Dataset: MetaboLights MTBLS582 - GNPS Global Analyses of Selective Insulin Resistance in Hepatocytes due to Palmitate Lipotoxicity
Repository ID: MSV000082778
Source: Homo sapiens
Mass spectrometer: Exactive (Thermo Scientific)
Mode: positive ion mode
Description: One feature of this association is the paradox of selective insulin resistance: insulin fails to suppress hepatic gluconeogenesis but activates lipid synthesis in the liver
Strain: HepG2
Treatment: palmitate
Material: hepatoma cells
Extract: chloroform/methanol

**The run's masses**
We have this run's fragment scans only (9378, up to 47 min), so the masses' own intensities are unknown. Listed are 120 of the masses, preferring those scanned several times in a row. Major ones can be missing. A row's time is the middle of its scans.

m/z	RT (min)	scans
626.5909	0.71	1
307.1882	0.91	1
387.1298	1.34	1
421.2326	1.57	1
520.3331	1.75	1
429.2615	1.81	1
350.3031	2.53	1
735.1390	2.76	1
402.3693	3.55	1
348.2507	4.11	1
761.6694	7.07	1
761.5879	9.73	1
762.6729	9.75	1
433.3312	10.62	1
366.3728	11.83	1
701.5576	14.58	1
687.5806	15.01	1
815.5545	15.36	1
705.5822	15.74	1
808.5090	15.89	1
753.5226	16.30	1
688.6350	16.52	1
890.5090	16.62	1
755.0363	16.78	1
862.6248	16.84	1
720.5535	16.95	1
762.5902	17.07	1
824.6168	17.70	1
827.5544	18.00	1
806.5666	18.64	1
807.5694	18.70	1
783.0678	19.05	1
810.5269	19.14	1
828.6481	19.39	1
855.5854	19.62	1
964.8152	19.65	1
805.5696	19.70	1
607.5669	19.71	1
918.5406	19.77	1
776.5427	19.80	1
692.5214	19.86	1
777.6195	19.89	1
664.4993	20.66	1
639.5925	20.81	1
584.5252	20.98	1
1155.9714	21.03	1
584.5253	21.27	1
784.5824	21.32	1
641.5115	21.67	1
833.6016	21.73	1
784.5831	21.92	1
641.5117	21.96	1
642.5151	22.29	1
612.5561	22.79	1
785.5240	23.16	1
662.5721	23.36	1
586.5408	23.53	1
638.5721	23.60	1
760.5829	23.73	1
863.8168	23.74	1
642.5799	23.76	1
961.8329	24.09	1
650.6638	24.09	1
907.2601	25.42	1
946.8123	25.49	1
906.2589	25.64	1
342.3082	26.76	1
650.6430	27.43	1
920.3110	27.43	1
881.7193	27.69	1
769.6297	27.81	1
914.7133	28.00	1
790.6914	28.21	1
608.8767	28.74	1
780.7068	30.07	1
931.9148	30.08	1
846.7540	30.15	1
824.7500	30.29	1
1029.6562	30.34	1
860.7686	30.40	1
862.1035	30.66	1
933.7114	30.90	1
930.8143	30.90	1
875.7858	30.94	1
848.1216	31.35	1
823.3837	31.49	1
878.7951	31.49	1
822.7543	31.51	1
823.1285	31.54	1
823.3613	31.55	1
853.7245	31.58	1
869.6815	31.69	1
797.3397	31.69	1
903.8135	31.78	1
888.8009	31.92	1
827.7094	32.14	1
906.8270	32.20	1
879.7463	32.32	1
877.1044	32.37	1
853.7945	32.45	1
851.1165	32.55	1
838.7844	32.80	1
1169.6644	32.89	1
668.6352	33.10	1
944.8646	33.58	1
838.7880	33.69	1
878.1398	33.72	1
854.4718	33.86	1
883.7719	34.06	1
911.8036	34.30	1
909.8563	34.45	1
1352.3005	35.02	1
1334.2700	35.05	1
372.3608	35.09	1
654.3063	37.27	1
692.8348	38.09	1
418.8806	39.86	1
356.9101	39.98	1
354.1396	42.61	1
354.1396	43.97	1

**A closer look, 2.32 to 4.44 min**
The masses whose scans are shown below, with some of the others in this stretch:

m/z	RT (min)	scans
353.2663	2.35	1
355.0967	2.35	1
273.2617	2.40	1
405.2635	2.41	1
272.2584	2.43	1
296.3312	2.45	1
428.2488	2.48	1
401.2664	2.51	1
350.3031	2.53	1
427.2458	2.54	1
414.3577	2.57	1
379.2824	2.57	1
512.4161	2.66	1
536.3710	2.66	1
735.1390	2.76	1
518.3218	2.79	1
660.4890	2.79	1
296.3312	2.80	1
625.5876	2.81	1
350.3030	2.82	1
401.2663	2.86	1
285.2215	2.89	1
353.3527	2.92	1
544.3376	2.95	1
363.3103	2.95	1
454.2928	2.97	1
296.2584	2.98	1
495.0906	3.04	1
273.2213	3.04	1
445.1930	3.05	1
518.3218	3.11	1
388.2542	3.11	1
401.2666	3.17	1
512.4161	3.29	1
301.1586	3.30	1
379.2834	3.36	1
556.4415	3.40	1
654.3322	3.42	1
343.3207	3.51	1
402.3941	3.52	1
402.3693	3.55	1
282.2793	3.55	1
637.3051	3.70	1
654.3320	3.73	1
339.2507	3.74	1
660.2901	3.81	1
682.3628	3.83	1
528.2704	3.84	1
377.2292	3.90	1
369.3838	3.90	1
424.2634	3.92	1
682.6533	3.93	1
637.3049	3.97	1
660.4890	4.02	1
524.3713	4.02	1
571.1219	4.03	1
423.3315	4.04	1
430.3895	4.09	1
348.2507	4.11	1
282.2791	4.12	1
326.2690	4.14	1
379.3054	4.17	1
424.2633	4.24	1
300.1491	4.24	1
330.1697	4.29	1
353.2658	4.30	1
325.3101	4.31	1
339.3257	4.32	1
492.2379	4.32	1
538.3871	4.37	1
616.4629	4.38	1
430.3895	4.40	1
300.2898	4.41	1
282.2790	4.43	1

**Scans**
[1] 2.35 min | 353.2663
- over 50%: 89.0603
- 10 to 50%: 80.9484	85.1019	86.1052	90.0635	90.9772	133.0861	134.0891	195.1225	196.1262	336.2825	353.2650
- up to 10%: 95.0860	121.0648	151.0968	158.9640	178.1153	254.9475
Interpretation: Low-mass fragments fit 133.0861 C6H13O3+, 95.0860 C7H11+, 89.0603 C4H9O2+, 85.1019 C6H13+. No confident formula. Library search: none.

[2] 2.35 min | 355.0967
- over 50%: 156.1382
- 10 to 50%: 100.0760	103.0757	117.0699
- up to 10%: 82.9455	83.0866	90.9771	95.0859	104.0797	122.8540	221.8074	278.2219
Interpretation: Low-mass fragments fit 117.0699 C9H9+, 103.0757 C5H11O2+, 100.0760 C5H10NO+. No confident formula. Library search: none.

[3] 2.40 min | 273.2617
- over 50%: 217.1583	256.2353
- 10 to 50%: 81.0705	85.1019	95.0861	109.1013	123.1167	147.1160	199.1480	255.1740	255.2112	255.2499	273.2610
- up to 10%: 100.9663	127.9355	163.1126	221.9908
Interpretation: Composition C16H34NO2+; not identified further. What was isolated is the M+1 isotope of that ion.

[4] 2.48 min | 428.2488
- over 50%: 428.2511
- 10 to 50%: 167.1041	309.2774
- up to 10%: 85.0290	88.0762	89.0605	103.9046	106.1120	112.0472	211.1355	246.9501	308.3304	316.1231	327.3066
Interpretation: Low-mass fragments fit 89.0605 C4H9O2+, 88.0762 C4H10NO+, 85.0290 C4H5O2+. No confident formula. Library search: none.

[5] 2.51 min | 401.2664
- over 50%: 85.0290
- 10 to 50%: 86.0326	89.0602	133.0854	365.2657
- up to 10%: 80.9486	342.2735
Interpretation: Tentatively the lipid MG 20:4 (C23H38O4, [M+Na]+). Estimated probability 0.55.
Fragment ions: 85.0290 C4H5O2+

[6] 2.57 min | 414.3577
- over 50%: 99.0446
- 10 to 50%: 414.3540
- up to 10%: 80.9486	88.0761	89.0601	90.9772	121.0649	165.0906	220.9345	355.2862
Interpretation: Ion formula probably C24H48NO4+. Estimated probability 0.76.
Fragment ions: 88.0761 C4H10NO+; 99.0446 C5H7O2+

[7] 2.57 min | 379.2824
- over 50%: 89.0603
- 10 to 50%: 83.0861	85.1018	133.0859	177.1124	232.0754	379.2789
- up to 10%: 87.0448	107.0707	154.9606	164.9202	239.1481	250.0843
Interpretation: Low-mass fragments fit 89.0603 C4H9O2+, 85.1018 C6H13+, 83.0861 C6H11+. No confident formula. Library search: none.

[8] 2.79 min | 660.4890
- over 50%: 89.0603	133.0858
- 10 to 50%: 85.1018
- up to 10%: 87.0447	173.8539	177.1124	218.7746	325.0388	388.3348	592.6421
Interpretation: Tentatively CCCCCCCCCCOCCOCCOCCOCCOCCOCCOCCOCCOCCOCCOCCO or a related isomer (C32H66O12, [M+NH4]+). Estimated probability 0.52. Likely class: Organooxygen compounds.
Ranked candidates for C32H66O12 [M+NH4]+: CCCCCCCCCCOCCOCCOCCOCCOCCOCCOCCOCCOCCOCCOCCO (35%); none of these (65%)
Fragment ions: 85.1018 C6H13+; 87.0447 C4H7O2+; 89.0603 C4H9O2+; 133.0858 C6H13O3+; 177.1124 C8H17O4+

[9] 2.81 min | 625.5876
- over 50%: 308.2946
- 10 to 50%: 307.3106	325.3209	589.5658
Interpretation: Composition C38H77N2O4+; not identified further.

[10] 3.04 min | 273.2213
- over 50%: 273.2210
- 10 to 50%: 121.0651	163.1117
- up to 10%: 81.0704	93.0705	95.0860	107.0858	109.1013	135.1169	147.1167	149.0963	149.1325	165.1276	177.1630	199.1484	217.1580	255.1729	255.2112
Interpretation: Composition C19H29O+; not identified further. Estimated probability 1.00.
Fragment ions: 81.0704 C6H9+ loss of C13H20O; 93.0705 C7H9+ loss of C12H20O; 95.0860 C7H11+ loss of C12H18O; 107.0858 C8H11+ loss of C11H18O; 109.1013 C8H13+ loss of C11H16O; 121.0651 C8H9O+ loss of C11H20; 135.1169 C10H15+ loss of C9H14O; 147.1167 C11H15+ loss of C8H14O; 149.0963 C10H13O+ loss of C9H16; 149.1325 C11H17+ loss of C8H12O; 163.1117 C11H15O+ loss of C8H14; 165.1276 C11H17O+ loss of C8H12; 199.1484 C15H19+ loss of C4H10O; 255.2112 C19H27+ loss of H2O; 273.2210 precursor

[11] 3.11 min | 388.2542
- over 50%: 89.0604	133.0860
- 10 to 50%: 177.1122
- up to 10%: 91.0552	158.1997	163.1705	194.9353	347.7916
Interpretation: [M+NH4]+ of C16H34O9: Octaethylene glycol, OCCOCCOCCOCCOCCOCCOCCOCCO. Estimated probability 0.90. Likely class: Organooxygen compounds.
Ranked candidates for C16H34O9 [M+NH4]+: Octaethylene glycol, OCCOCCOCCOCCOCCOCCOCCOCCO (90%); none of these (10%)
Fragment ions: 89.0604 C4H9O2+ (*CCOCCO); 91.0552 C7H7+; 133.0860 C6H13O3+ (*CCOCCOCCO); 177.1122 C8H17O4+ (*CCOCCOCCOCCO)

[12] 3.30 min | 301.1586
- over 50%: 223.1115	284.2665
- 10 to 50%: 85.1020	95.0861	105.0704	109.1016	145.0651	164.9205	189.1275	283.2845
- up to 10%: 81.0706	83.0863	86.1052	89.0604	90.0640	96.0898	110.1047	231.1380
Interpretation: Losses from the precursor: C6H6 to 223.1115. Low-mass fragments fit 109.1016 C8H13+, 105.0704 C8H9+, 95.0861 C7H11+, 89.0604 C4H9O2+, 85.1020 C6H13+, 83.0863 C6H11+, 81.0706 C6H9+. No confident formula. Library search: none.

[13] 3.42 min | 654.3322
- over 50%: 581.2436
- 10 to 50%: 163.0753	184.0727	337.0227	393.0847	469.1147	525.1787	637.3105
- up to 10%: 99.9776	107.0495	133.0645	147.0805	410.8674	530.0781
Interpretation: Ion formula probably C33H54NO8P2+.

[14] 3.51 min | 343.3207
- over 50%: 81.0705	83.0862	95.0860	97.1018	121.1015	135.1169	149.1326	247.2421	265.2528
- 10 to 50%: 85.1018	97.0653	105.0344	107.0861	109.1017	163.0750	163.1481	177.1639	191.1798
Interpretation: Likely formula C21H42O3 ([M+H]+, ion C21H43O3+). Estimated probability 0.99. Likely class: Fatty Acyls.
Fragment ions: 81.0705 C6H9+; 83.0862 C6H11+; 85.1018 C6H13+; 95.0860 C7H11+; 97.0653 C6H9O+; 97.1018 C7H13+; 107.0861 C8H11+; 109.1017 C8H13+; 121.1015 C9H13+; 135.1169 C10H15+; 149.1326 C11H17+; 163.1481 C12H19+; 177.1639 C13H21+; 247.2421 C18H31+; 265.2528 C18H33O+

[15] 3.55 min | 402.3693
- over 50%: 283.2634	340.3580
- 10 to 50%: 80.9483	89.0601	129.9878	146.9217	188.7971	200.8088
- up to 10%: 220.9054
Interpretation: Low-mass fragments fit 89.0601 C4H9O2+. Candidate ion formulas, none certain: C22H48N3O3+, score 0.39. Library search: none.

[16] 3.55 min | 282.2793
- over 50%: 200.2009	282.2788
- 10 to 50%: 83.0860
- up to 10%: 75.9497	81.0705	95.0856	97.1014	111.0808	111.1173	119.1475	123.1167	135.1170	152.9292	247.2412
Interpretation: Tentatively the lipid FA 18:1 amide (C18H35NO, [M+H]+). Estimated probability 0.50.
Fragment ions: 81.0705 C6H9+; 83.0860 C6H11+ loss of C12H25NO; 95.0856 C7H11+ loss of C11H25NO; 97.1014 C7H13+ loss of C11H23NO; 111.0808 C7H11O+ loss of C11H25N; 123.1167 C9H15+ loss of C9H21NO; 135.1170 C10H15+; 200.2009 C12H26NO+ loss of C6H10; 282.2788 precursor

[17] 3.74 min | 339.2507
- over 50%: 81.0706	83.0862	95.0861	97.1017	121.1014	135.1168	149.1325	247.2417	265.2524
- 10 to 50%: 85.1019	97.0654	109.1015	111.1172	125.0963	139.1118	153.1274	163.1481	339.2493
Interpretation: Losses from the precursor: C2H2O3 to 265.2524. Low-mass fragments fit 135.1168 C10H15+, 125.0963 C8H13O+, 121.1014 C9H13+, 111.1172 C8H15+, 109.1015 C8H13+, 97.1017 C7H13+, 97.0654 C6H9O+, 95.0861 C7H11+, 85.1019 C6H13+, 83.0862 C6H11+, 81.0706 C6H9+. No confident formula. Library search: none.

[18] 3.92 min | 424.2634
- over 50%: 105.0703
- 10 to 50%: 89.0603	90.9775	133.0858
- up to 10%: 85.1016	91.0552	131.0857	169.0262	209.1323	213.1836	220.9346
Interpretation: Low-mass fragments fit 131.0857 C10H11+, 105.0703 C8H9+, 89.0603 C4H9O2+. No confident formula. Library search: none.

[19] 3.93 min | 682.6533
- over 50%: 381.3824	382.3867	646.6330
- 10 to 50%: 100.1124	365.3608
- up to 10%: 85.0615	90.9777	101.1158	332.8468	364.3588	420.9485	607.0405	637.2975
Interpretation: Composition C42H85N2O4+; not identified further. What was isolated is the M+1 isotope of that ion.

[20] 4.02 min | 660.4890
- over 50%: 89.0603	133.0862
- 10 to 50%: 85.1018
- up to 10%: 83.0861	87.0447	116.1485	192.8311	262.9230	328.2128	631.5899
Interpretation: Likely formula C32H66O12 ([M+NH4]+, ion C32H70NO12+). Estimated probability 0.93. Likely class: Organooxygen compounds.
Ranked candidates for C32H66O12 [M+NH4]+: CCCCCCCCCCOCCOCCOCCOCCOCCOCCOCCOCCOCCOCCOCCO (47%); none of these (53%)
Fragment ions: 83.0861 C6H11+; 85.1018 C6H13+; 87.0447 C4H7O2+; 89.0603 C4H9O2+; 133.0862 C6H13O3+; 328.2128 C17H30NO5+

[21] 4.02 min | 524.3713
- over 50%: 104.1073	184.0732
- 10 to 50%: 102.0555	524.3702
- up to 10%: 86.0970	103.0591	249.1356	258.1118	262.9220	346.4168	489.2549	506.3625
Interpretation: Fragments are those of a lysophosphatidylcholine. Mass fits LPC 18:0, C26H54NO7P, as [M+H]+. The spectrum gives chain length, not branching or attachment site.
Fragment ions: 86.0970 C5H12N+; 102.0555 C4H8NO2+; 104.1073 C5H14NO+; 184.0732 C5H15NO4P+; 506.3625 C26H53NO6P+ loss of H2O; 524.3702 precursor

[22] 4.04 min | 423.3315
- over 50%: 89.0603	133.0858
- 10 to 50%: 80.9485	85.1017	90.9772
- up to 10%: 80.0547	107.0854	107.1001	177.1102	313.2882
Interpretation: Tentatively CCCCCCCCCCOCCOCCOCCOCCOCCOCCO or a related isomer (C22H46O7, [M+H]+). Estimated probability 0.52. Likely class: Organooxygen compounds.
Ranked candidates for C22H46O7 [M+H]+: CCCCCCCCCCOCCOCCOCCOCCOCCOCCO (37%); none of these (63%)
Fragment ions: 85.1017 C6H13+; 89.0603 C4H9O2+; 107.0854 C8H11+; 133.0858 C6H13O3+

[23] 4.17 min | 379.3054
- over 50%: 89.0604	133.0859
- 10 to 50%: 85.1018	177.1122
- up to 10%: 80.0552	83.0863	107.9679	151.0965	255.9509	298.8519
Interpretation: Tentatively 2-[2-[2-[2-(2-decoxyethoxy)ethoxy]ethoxy]ethoxy]ethanol, CCCCCCCCCCOCCOCCOCCOCCOCCO or a related isomer (C20H42O6, [M+H]+). Estimated probability 0.51. Likely class: Organooxygen compounds.
Ranked candidates for C20H42O6 [M+H]+: 2-[2-[2-[2-(2-decoxyethoxy)ethoxy]ethoxy]ethoxy]ethanol, CCCCCCCCCCOCCOCCOCCOCCOCCO (37%); CCCCCCC(C)CCOCCOCCOCCOCCOCCO (6%); none of these (57%)
Fragment ions: 83.0863 C6H11+; 85.1018 C6H13+; 89.0604 C4H9O2+; 133.0859 C6H13O3+; 177.1122 C8H17O4+

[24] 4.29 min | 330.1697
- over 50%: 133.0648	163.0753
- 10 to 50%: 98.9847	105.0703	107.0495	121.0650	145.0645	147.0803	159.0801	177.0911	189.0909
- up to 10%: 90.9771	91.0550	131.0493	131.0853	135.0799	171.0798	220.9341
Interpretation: Tentatively c1cc(OCC2CO2)ccc1Cc1ccc(OCC2CO2)cc1 or a related isomer (C19H20O4, [M+NH4]+). Estimated probability 0.57. Likely class: Benzene and substituted derivatives.
Ranked candidates for C19H20O4 [M+NH4]+: c1cc(OCC2CO2)ccc1Cc1ccc(OCC2CO2)cc1 (15%); c1ccc(OCC2CO2)c(Cc2ccccc2OCC2CO2)c1 (12%); c1ccc(OCC2CO2)c(Cc2ccc(OCC3CO3)cc2)c1 (7%); none of these (66%)
Fragment ions: 105.0703 C8H9+; 107.0495 C7H7O+; 121.0650 C8H9O+; 131.0493 C9H7O+ loss of C10H17NO3; 133.0648 C9H9O+ loss of C10H15NO3; 145.0645 C10H9O+ loss of C9H15NO3; 147.0803 C10H11O+ loss of C9H13NO3; 159.0801 C11H11O+ loss of C8H13NO3; 163.0753 C10H11O2+ loss of C9H13NO2; 177.0911 C11H13O2+ loss of C8H11NO2; 189.0909 C12H13O2+ loss of C7H11NO2

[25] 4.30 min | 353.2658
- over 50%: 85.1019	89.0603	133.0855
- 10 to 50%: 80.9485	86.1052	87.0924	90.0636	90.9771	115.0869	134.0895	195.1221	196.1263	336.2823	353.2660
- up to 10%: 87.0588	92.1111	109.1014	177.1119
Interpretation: Low-mass fragments fit 115.0869 C5H11N2O+, 109.1014 C8H13+, 89.0603 C4H9O2+, 87.0924 C4H11N2+, 85.1019 C6H13+. No confident formula. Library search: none.

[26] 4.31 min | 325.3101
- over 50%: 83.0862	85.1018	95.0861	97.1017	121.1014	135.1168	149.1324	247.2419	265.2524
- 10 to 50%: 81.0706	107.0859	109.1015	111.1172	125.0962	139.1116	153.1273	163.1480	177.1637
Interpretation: Composition C21H41O2+; not identified further. Estimated probability 1.00. Likely class: Fatty Acyls.
Fragment ions: 81.0706 C6H9+; 83.0862 C6H11+; 85.1018 C6H13+; 95.0861 C7H11+; 97.1017 C7H13+; 107.0859 C8H11+; 109.1015 C8H13+; 111.1172 C8H15+; 121.1014 C9H13+; 125.0962 C8H13O+; 135.1168 C10H15+; 139.1116 C9H15O+ loss of C12H26O; 149.1324 C11H17+; 153.1273 C10H17O+ loss of C11H24O; 163.1480 C12H19+; 177.1637 C13H21+

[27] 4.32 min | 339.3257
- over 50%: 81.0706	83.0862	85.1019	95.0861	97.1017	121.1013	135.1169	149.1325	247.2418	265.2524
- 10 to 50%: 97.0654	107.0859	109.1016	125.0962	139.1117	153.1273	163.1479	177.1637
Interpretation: Composition C22H43O2+; not identified further. Estimated probability 1.00. Likely class: Fatty Acyls.
Fragment ions: 81.0706 C6H9+; 83.0862 C6H11+; 85.1019 C6H13+; 95.0861 C7H11+; 97.0654 C6H9O+; 97.1017 C7H13+; 107.0859 C8H11+; 109.1016 C8H13+; 121.1013 C9H13+; 125.0962 C8H13O+; 135.1169 C10H15+; 139.1117 C9H15O+; 149.1325 C11H17+; 153.1273 C10H17O+ loss of C12H26O; 163.1479 C12H19+; 177.1637 C13H21+

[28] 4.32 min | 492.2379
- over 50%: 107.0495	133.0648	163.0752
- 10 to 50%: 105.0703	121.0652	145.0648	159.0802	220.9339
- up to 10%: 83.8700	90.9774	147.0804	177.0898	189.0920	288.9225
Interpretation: Likely formula C29H30O6 ([M+NH4]+, ion C29H34NO6+). Estimated probability 0.99. Likely class: Benzene and substituted derivatives.
Ranked candidates for C29H30O6 [M+NH4]+: c1ccc(OCC2CO2)c(Cc2cccc(Cc3ccccc3OCC3CO3)c2OCC2CO2)c1 (9%); CC(c1ccc(OCC2CO2)cc1)(c1ccc(OCC2CO2)cc1)c1ccc(OCC2CO2)cc1 (6%); c1cc(OCC2CO2)ccc1Cc1ccc(Cc2ccc(OCC3CO3)cc2)c(OCC2CO2)c1 (4%); none of these (81%)
Fragment ions: 105.0703 C8H9+; 107.0495 C7H7O+; 121.0652 C8H9O+; 133.0648 C9H9O+; 145.0648 C10H9O+; 147.0804 C10H11O+; 159.0802 C11H11O+; 163.0752 C10H11O2+; 189.0920 C12H13O2+

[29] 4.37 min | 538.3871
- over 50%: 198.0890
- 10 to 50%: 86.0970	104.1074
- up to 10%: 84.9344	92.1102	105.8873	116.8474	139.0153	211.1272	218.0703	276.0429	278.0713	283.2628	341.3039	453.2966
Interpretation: Likely formula C27H56NO7P ([M+H]+, ion C27H57NO7P+). Estimated probability 0.84. Likely class: Glycerophospholipids.
Ranked candidates: CCCCCCCCCCCCCCCCOCC(COP(=O)([O-])OCCC[N+](C)(C)C)OC(C)=O as [M+H]+ (7%); CCCCCCCCCCCCCCCCOCC(COP(=O)(OC)OCC[N+](C)(C)C)OC(C)=O as [M]+ (4%); CCCCCCCCCCCCCCCCCC(=O)OCC(O)COP(=O)([O-])OCCC[N+](C)(C)C as [M+H]+ (4%); none of these (85%)
Fragment ions: 86.0970 C5H12N+; 104.1074 C5H14NO+; 139.0153 C3H8O4P+; 198.0890 C6H17NO4P+

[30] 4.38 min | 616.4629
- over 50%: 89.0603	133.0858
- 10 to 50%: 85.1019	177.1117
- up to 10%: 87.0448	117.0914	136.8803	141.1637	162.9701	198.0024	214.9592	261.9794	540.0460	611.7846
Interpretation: Tentatively CCCCCCCCCCOCCOCCOCCOCCOCCOCCOCCOCCOCCOCCO or a related isomer (C30H62O11, [M+NH4]+). Estimated probability 0.52. Likely class: Organooxygen compounds.
Ranked candidates for C30H62O11 [M+NH4]+: CCCCCCCCCCOCCOCCOCCOCCOCCOCCOCCOCCOCCOCCO (36%); none of these (64%)
Fragment ions: 85.1019 C6H13+; 87.0448 C4H7O2+; 89.0603 C4H9O2+; 117.0914 C6H13O2+; 133.0858 C6H13O3+; 141.1637 C10H21+

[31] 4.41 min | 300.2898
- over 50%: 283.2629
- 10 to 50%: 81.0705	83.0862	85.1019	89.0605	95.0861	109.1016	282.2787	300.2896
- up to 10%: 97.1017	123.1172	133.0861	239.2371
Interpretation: Composition C18H38NO2+; not identified further.

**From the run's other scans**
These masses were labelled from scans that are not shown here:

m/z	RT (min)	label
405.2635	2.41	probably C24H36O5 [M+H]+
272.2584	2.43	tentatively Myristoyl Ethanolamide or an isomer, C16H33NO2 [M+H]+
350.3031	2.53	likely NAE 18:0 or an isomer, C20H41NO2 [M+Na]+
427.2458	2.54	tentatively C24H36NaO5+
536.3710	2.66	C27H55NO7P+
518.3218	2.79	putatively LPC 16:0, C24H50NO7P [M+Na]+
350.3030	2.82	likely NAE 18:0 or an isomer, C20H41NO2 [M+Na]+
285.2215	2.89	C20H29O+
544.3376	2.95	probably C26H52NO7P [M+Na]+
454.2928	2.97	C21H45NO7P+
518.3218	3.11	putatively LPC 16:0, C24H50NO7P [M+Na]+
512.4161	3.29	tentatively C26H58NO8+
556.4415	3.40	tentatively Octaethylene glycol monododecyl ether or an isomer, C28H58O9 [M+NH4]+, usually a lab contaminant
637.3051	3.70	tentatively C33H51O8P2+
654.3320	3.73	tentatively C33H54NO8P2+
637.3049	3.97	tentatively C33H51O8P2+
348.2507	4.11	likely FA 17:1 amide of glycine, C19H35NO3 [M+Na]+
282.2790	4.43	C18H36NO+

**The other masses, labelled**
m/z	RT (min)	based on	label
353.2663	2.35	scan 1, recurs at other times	no label (perhaps background, or a peak's tail)
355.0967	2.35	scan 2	no label
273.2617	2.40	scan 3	perhaps an isotope peak of C16H34NO2+
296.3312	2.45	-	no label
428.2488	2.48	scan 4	no label
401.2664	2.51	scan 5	tentatively MG 20:4, C23H38O4 [M+Na]+
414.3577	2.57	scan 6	tentatively C24H48NO4+
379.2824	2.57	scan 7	no label
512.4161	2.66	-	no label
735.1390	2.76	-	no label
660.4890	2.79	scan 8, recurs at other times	tentatively CCCCCCCCCCOCCOCCOCCOCCOCCOCCOCCOCCOCCOCCOCCO or an isomer, C32H66O12 [M+NH4]+, usually a lab contaminant (perhaps background, or a peak's tail)
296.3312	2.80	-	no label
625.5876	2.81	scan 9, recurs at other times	probably C38H77N2O4+ (perhaps background, or a peak's tail)
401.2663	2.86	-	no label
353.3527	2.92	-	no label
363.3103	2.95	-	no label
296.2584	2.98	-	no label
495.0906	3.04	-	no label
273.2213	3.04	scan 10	C19H29O+
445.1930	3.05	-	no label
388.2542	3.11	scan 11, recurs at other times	Octaethylene glycol, C16H34O9 [M+NH4]+, usually a lab contaminant (perhaps background, or a peak's tail)
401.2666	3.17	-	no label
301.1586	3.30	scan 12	no label
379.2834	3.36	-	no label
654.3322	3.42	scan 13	tentatively C33H54NO8P2+
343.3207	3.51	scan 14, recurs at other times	probably C21H42O3 [M+H]+ (perhaps background, or a peak's tail)
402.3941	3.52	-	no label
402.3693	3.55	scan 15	no label
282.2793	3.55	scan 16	tentatively FA 18:1 amide, C18H35NO [M+H]+, usually a lab contaminant
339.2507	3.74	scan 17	no label
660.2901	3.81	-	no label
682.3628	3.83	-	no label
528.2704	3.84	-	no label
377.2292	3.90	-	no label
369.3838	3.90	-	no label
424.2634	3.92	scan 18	no label
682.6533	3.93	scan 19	perhaps an isotope peak of C42H85N2O4+
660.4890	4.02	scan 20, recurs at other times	probably C32H66O12 [M+NH4]+ (perhaps background, or a peak's tail)
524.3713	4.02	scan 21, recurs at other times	LPC 18:0, C26H54NO7P [M+H]+ (perhaps background, or a peak's tail)
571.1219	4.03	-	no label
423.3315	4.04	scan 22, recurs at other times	tentatively CCCCCCCCCCOCCOCCOCCOCCOCCOCCO or an isomer, C22H46O7 [M+H]+, usually a lab contaminant (perhaps background, or a peak's tail)
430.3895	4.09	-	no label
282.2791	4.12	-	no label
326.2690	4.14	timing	probably [M+H]+ of the molecule that gives 348.2507 (likely FA 17:1 amide of glycine)
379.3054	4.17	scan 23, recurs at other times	tentatively 2-[2-[2-[2-(2-decoxyethoxy)ethoxy]ethoxy]ethoxy]ethanol or an isomer, C20H42O6 [M+H]+, usually a lab contaminant (perhaps background, or a peak's tail)
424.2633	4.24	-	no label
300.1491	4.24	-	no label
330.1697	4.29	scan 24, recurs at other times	tentatively c1cc(OCC2CO2)ccc1Cc1ccc(OCC2CO2)cc1 or an isomer, C19H20O4 [M+NH4]+, usually a lab contaminant (perhaps background, or a peak's tail)
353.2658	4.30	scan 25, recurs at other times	no label (perhaps background, or a peak's tail)
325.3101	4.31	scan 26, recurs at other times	C21H41O2+ (perhaps background, or a peak's tail)
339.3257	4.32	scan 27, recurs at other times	C22H43O2+ (perhaps background, or a peak's tail)
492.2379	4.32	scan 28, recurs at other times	probably C29H30O6 [M+NH4]+ (perhaps background, or a peak's tail)
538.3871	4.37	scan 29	probably C27H56NO7P [M+H]+
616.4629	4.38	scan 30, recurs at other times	tentatively CCCCCCCCCCOCCOCCOCCOCCOCCOCCOCCOCCOCCOCCO or an isomer, C30H62O11 [M+NH4]+, usually a lab contaminant (perhaps background, or a peak's tail)
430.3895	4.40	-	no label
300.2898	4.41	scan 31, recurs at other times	probably C18H38NO2+ (perhaps background, or a peak's tail)

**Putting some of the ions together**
- At 4.11 min, 2 masses probably come from one molecule, likely FA 17:1 amide of glycine (C19H35NO3): 348.2507 [M+Na]+ and 326.2690 [M+H]+.